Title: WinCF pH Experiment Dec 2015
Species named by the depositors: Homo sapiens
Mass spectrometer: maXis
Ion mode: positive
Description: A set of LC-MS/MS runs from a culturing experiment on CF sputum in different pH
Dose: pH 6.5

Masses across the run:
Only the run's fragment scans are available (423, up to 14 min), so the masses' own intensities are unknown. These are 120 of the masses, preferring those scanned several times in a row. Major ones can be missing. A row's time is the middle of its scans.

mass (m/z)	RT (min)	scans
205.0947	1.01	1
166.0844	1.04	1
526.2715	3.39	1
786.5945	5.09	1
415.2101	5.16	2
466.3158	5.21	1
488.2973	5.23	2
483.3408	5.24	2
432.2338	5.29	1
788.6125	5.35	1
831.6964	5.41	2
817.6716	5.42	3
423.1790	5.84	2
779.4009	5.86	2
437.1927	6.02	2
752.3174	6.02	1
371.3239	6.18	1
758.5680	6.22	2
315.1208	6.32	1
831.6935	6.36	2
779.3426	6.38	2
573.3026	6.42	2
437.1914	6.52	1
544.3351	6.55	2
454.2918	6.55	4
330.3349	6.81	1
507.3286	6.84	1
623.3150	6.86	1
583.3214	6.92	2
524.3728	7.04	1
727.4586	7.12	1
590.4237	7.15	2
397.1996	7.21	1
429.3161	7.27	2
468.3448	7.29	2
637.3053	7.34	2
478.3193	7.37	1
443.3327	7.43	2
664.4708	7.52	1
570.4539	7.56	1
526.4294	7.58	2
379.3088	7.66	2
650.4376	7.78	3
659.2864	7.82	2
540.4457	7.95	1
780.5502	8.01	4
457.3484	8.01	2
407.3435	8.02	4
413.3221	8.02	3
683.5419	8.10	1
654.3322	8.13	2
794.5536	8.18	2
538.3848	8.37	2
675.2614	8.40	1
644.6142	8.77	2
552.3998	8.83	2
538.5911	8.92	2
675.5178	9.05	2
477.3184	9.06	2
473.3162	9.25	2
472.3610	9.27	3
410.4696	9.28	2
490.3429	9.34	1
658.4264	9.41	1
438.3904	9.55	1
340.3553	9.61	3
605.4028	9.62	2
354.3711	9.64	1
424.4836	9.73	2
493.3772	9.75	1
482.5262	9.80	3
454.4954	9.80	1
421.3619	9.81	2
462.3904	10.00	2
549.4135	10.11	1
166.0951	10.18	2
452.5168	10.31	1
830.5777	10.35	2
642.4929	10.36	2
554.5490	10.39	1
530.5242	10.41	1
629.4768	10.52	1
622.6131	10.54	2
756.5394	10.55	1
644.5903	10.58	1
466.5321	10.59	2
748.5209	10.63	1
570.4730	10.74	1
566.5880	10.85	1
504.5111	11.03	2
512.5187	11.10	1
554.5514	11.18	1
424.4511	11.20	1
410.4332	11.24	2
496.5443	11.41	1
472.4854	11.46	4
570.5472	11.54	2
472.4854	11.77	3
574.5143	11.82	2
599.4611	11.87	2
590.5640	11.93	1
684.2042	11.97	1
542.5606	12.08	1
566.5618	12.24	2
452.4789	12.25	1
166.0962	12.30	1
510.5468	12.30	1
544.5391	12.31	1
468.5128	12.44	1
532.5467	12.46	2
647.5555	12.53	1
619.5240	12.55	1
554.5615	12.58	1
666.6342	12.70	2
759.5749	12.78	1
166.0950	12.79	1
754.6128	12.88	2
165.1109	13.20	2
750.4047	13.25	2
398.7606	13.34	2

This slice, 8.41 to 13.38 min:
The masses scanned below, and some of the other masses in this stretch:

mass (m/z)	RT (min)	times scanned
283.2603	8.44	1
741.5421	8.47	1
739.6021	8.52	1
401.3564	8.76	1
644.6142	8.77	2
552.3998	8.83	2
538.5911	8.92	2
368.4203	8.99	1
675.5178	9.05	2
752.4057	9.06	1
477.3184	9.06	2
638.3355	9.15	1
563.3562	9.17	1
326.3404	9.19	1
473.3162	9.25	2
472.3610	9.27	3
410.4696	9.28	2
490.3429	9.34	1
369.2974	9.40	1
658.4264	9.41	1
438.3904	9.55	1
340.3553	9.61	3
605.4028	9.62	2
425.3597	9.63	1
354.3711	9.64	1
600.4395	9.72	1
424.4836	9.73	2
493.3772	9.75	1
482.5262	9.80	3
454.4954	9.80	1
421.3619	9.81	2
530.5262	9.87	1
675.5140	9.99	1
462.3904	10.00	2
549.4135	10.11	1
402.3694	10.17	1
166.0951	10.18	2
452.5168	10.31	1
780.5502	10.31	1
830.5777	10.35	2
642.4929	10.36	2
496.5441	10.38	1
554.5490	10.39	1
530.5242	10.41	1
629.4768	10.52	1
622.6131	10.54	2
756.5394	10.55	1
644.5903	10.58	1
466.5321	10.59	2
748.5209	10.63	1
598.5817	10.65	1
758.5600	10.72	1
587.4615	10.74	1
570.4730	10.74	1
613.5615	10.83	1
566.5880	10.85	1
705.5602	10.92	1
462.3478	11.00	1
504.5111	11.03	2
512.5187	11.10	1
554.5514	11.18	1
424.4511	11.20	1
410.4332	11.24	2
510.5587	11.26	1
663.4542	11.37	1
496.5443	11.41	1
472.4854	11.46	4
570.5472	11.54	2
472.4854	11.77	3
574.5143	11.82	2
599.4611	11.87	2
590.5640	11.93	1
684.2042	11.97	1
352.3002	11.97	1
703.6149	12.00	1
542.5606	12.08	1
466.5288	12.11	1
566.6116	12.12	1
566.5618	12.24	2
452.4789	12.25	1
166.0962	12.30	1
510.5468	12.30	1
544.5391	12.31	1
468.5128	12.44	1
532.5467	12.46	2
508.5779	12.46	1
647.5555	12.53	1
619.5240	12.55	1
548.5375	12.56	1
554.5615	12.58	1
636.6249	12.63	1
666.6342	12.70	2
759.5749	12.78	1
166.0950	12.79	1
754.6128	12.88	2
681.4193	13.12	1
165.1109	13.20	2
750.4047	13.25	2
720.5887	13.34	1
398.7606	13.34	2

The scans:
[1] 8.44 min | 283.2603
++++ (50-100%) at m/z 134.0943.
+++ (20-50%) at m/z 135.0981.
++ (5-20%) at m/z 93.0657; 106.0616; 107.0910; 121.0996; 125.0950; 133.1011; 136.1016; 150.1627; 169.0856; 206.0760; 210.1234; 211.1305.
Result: Tentative composition C18H35O2+. A better scan would help confirm this. Much of the strong signal is not assigned to this ion.

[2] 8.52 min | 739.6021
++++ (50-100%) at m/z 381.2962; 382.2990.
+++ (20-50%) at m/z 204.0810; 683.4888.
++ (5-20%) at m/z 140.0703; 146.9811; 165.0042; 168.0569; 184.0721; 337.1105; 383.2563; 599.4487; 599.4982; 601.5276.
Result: Tentative composition C42H84NaO8+. A better scan would help confirm this.

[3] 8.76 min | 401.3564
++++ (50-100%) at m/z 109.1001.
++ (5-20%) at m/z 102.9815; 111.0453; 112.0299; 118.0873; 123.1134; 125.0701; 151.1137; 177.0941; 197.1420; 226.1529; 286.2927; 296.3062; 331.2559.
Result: By mass alone: 109.1001 C8H13+.

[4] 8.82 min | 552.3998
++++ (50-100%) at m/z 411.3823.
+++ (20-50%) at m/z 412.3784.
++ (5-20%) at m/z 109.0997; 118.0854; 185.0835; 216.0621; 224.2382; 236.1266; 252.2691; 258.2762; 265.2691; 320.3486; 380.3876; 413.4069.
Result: Lipid: LPE 23:0 (C28H58NO7P, [M+H]+).
Assigned peaks: 109.0997: C8H13+; 118.0854: C5H12NO2+; 185.0835: C12H11NO+•; 216.0621: C5H15NO6P+; 236.1266: C13H18NO3+; 252.2691: C17H34N+; 380.3876: C25H50NO+; 411.3823: C26H51O3+; 412.3784: C25H50NO3+

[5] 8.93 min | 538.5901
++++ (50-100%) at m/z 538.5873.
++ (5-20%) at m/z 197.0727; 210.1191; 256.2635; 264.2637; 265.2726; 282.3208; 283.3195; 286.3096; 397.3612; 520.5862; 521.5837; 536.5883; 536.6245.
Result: Tentative composition C36H76NO+. A better scan would help confirm this.

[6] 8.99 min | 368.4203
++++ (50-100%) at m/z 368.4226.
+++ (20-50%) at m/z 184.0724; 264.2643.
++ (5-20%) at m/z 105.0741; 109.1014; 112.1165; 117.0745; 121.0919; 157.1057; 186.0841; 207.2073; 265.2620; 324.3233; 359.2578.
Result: By mass alone: 109.1014 C8H13+.

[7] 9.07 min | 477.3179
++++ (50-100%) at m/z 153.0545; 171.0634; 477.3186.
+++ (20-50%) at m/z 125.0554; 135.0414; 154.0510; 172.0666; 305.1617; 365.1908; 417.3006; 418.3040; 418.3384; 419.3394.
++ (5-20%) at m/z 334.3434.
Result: Tentative composition C28H45O6+. Much of the strong signal is not assigned to this ion.

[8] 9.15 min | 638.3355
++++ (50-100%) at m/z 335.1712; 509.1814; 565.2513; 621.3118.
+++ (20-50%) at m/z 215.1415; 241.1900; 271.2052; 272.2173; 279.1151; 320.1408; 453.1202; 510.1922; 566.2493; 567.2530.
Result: Losses from the precursor: NH3 to 621.3118.

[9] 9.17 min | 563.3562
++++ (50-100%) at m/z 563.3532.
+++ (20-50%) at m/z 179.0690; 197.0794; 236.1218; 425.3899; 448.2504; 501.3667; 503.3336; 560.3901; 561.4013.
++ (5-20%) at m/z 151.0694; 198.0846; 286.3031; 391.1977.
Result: Tentative composition C30H52NaO8+. A better scan would help confirm this.

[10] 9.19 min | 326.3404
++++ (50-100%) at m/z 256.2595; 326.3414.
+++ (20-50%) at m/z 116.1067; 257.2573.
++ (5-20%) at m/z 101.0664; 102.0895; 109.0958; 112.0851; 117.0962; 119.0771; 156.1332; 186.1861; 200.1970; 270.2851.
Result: The ion is C21H44NO+. A better scan would help confirm this. Much of the strong signal is not assigned to this ion.

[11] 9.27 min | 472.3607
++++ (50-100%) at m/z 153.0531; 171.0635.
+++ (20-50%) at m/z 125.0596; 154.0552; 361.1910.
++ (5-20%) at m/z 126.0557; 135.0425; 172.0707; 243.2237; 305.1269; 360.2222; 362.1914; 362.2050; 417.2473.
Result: Tentative composition C26H50NO6+. A better scan would help confirm this.
Assigned peaks: 125.0596: C7H9O2+; 135.0425: C8H7O2+; 153.0531: C8H9O3+; 171.0635: C8H11O4+

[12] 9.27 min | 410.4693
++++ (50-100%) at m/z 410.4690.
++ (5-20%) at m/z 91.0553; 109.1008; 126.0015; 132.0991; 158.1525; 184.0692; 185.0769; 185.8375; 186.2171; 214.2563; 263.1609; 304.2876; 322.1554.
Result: Tentative composition C28H60N+.

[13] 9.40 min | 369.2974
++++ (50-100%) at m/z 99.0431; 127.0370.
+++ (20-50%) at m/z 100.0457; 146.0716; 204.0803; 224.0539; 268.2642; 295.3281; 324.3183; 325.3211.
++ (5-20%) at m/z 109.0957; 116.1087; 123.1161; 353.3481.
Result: Tentative composition C22H41O4+. Much of the strong signal is not assigned to this ion.

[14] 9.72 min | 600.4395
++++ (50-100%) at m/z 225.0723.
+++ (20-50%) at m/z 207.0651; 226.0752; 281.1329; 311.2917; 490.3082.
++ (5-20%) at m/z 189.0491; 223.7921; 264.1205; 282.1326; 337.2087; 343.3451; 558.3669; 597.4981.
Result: Tentative composition C33H62NO8+. A better scan would help confirm this. Much of the strong signal is not assigned to this ion.

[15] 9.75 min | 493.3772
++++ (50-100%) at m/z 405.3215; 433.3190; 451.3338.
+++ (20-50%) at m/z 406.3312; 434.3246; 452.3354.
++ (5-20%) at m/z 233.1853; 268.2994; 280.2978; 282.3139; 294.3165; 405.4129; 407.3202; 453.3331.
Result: Losses from the precursor: C3H6 to 451.3338.

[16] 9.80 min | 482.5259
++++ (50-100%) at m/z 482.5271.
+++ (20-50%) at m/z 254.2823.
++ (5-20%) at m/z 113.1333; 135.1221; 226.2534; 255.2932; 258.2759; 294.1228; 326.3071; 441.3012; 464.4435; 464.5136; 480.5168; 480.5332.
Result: The ion is C32H68NO+. A better scan would help confirm this.

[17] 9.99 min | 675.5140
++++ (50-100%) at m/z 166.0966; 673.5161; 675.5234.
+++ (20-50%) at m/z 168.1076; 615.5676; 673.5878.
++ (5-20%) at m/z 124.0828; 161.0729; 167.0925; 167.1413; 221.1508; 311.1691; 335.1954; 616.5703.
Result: Unassigned.

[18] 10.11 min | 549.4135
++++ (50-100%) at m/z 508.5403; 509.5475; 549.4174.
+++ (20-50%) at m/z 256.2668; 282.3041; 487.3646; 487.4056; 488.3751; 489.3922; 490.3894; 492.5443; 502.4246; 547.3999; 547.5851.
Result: Losses from the precursor: C2H4O2 to 489.3922.

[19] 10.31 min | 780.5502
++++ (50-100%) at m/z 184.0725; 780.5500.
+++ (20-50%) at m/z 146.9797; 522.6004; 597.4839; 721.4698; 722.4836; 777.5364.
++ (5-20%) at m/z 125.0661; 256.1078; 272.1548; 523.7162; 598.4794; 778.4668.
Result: Likely the lipid PC 36:5 (C44H78NO8P, [M+H]+).
Assigned peaks: 256.1078: C12H19NO3P+; 722.4836: C41H71O8P+•; 780.5500: C44H79NO8P+ (precursor)

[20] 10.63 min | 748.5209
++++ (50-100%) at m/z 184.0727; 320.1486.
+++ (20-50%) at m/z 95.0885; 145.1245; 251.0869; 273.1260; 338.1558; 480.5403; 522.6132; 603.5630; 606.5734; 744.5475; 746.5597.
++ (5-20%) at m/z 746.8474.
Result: The ion is best explained as C43H75NO7P+.

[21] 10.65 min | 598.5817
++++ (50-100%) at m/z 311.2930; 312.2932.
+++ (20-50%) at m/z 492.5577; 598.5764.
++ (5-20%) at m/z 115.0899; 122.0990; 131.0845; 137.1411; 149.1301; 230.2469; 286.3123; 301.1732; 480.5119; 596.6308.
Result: By mass alone: 131.0845 C10H11+.

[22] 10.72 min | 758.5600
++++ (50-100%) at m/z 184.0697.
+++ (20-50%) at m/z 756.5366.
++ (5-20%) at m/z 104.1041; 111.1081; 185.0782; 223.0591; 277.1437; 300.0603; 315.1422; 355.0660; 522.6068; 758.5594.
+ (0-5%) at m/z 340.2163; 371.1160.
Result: Tentative composition C42H81NO8P+.

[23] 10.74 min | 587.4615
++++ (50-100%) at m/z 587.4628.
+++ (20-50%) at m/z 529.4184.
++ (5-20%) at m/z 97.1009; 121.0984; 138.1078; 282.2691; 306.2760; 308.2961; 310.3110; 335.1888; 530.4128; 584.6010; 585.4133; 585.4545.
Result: By mass alone: 97.1009 C7H13+.

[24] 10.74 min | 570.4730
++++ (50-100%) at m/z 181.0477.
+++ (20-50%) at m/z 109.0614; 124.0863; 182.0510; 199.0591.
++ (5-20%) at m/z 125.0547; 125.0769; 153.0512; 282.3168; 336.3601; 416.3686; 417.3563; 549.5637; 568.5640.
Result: Tentative composition C33H64NO6+. A better scan would help confirm this.

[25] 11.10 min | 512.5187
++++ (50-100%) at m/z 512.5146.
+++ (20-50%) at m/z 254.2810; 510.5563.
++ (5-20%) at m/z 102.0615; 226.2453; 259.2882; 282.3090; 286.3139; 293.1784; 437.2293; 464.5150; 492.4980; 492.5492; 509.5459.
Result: Losses from the precursor: CH4S to 464.5150.

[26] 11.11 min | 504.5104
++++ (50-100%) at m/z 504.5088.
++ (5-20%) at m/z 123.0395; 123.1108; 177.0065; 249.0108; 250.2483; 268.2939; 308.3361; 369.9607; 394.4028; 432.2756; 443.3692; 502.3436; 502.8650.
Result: Tentative composition C32H67NNaO+. Another ion of the same compound would help confirm this.

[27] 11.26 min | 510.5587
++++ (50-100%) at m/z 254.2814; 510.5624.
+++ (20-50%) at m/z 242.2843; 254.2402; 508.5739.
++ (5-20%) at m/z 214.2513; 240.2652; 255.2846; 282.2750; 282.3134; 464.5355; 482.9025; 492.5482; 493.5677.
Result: Tentative composition C34H72NO+. Much of the strong signal is not assigned to this ion.

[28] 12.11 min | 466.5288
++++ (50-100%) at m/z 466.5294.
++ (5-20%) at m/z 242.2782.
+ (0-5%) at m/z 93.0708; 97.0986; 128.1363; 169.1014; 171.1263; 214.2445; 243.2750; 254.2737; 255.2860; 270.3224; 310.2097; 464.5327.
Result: Tentative composition C32H68N+. A better scan would help confirm this.

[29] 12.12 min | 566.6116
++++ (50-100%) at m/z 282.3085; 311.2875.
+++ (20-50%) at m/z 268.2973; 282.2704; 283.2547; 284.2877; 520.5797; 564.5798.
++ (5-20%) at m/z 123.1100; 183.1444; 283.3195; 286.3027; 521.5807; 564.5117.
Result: Not annotated.

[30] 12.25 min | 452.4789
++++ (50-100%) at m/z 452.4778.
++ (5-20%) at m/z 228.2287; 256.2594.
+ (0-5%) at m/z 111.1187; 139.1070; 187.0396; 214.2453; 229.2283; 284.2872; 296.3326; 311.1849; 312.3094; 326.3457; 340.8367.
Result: Tentative composition C30H62NO+. A better scan would help confirm this.

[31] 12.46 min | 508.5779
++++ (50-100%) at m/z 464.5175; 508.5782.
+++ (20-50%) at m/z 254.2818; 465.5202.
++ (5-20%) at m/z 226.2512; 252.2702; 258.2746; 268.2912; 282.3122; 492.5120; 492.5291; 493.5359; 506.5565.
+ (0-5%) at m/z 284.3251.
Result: Tentative composition C35H74N+. Class: Organonitrogen compounds.
Assigned peaks: 226.2512: C15H32N+; 254.2818: C17H36N+; 464.5175: C32H66N+ (C3H8 lost); 508.5782: C35H74N+ (precursor)

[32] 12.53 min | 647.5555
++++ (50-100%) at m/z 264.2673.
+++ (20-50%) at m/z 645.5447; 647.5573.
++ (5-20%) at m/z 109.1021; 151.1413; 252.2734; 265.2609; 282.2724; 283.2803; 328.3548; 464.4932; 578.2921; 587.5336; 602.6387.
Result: Losses from the precursor: C2H4O2 to 587.5336.

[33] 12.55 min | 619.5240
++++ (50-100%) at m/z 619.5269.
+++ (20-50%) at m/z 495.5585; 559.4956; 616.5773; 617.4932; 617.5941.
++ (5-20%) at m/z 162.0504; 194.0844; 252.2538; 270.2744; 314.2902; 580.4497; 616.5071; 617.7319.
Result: Tentative composition C39H71O5+. A better scan would help confirm this. Much of the strong signal is not assigned to this ion.

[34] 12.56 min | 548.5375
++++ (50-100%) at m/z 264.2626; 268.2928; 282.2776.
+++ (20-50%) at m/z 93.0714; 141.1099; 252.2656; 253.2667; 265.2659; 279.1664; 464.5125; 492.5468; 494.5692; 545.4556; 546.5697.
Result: Tentative composition C36H70NO2+. Much of the strong signal is not assigned to this ion.

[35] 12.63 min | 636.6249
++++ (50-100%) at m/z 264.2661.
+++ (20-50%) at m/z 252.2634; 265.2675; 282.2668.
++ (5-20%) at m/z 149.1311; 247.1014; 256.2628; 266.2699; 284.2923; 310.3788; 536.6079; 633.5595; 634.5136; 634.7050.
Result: Ion C41H82NO3+, likely [M+H]+ of C41H81NO3; structure open.

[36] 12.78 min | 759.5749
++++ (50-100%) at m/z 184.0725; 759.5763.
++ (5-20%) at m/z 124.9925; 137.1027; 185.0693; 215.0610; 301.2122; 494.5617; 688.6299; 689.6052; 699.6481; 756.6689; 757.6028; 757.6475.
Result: A weak lead: SM 40:6;O2, C45H81N2O6P, [M+H-H2O]+.
Assigned peaks: 185.0693: C11H9N2O+; 494.5617: C34H72N+; 759.5763: C45H80N2O5P+ (precursor)

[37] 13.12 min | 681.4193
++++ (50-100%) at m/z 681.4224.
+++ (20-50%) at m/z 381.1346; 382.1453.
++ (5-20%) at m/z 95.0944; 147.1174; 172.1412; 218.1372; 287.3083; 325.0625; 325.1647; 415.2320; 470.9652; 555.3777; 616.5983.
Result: By mass alone: 147.1174 C11H15+.

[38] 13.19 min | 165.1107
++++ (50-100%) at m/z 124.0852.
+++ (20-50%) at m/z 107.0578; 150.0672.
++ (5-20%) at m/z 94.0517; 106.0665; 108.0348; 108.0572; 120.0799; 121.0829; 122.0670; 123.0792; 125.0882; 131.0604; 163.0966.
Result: By mass alone: 120.0799 C8H10N+.

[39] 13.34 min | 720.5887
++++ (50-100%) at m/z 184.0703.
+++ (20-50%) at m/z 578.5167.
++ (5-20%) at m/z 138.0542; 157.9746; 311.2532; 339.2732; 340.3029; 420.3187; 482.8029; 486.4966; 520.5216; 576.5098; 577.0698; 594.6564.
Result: Tentative composition C40H83NO7P+.

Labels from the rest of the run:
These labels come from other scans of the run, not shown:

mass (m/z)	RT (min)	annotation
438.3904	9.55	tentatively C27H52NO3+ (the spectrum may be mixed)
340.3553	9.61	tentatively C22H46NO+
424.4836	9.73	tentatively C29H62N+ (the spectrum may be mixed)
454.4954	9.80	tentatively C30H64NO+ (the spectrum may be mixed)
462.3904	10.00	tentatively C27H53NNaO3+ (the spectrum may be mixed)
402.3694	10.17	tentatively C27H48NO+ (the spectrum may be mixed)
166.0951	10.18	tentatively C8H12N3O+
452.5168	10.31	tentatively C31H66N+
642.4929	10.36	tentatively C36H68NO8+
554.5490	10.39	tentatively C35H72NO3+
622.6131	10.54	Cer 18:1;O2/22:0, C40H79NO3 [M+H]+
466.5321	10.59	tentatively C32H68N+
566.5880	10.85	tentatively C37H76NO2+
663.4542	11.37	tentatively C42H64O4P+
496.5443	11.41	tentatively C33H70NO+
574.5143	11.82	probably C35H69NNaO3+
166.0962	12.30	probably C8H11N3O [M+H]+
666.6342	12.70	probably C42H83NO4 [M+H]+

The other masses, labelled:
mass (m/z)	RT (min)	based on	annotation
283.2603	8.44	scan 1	tentatively C18H35O2+ (the spectrum may be mixed)
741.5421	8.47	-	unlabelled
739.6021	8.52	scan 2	tentatively C42H84NaO8+
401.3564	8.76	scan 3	unlabelled
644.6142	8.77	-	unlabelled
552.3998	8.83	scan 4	LPE 23:0, C28H58NO7P [M+H]+
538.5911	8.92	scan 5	tentatively C36H76NO+
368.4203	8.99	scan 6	unlabelled
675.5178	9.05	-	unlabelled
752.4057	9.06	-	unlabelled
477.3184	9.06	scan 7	tentatively C28H45O6+ (the spectrum may be mixed)
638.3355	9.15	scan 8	unlabelled
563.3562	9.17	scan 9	tentatively C30H52NaO8+
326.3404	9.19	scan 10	probably C21H44NO+ (the spectrum may be mixed)
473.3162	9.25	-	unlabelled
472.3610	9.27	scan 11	tentatively C26H50NO6+
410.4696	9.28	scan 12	tentatively C28H60N+
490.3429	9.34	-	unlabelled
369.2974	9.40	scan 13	tentatively C22H41O4+ (the spectrum may be mixed)
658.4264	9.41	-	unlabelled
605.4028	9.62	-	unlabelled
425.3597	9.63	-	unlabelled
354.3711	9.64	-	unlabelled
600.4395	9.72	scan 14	tentatively C33H62NO8+ (the spectrum may be mixed)
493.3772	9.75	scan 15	unlabelled
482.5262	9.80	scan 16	probably C32H68NO+
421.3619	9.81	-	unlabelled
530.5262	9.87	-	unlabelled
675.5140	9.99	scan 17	unlabelled
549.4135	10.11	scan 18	unlabelled
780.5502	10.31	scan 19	likely PC 36:5, C44H78NO8P [M+H]+
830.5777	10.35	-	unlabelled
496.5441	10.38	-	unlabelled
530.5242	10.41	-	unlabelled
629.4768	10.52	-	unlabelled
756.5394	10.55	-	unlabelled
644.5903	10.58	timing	probably [M+Na]+ of the molecule that gives 622.6131 (Cer 18:1;O2/22:0)
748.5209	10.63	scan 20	C43H75NO7P+
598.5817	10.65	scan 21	unlabelled
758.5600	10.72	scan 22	tentatively C42H81NO8P+
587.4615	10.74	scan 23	unlabelled
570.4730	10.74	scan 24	tentatively C33H64NO6+
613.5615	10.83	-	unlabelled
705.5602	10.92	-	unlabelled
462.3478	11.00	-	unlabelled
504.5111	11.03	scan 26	tentatively C32H67NNaO+
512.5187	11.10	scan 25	unlabelled
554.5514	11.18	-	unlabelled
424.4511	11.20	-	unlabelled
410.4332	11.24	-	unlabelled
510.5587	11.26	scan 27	tentatively C34H72NO+ (the spectrum may be mixed)
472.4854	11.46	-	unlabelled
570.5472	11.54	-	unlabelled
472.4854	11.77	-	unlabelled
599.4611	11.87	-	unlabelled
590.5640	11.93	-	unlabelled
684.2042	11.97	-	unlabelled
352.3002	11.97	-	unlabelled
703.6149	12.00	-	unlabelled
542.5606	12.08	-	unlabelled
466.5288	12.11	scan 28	tentatively C32H68N+
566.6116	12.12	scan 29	unlabelled
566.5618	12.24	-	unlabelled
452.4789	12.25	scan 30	tentatively C30H62NO+
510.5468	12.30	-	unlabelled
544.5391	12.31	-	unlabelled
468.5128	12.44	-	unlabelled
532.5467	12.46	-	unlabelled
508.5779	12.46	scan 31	tentatively C35H74N+
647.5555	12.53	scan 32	unlabelled
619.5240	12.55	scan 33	tentatively C39H71O5+ (the spectrum may be mixed)
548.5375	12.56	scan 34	tentatively C36H70NO2+ (the spectrum may be mixed)
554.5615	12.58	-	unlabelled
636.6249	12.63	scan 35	probably C41H81NO3 [M+H]+
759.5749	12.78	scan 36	tentatively SM 40:6;O2, C45H81N2O6P [M+H-H2O]+
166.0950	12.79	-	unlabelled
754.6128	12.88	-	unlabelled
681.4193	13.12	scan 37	unlabelled
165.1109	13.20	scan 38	unlabelled
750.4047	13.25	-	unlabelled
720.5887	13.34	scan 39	tentatively C40H83NO7P+
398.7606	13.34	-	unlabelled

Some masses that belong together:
- At 10.54 min, 2 masses probably come from one molecule, Cer 18:1;O2/22:0 (C40H79NO3): 622.6131 [M+H]+ and 644.5903 [M+Na]+.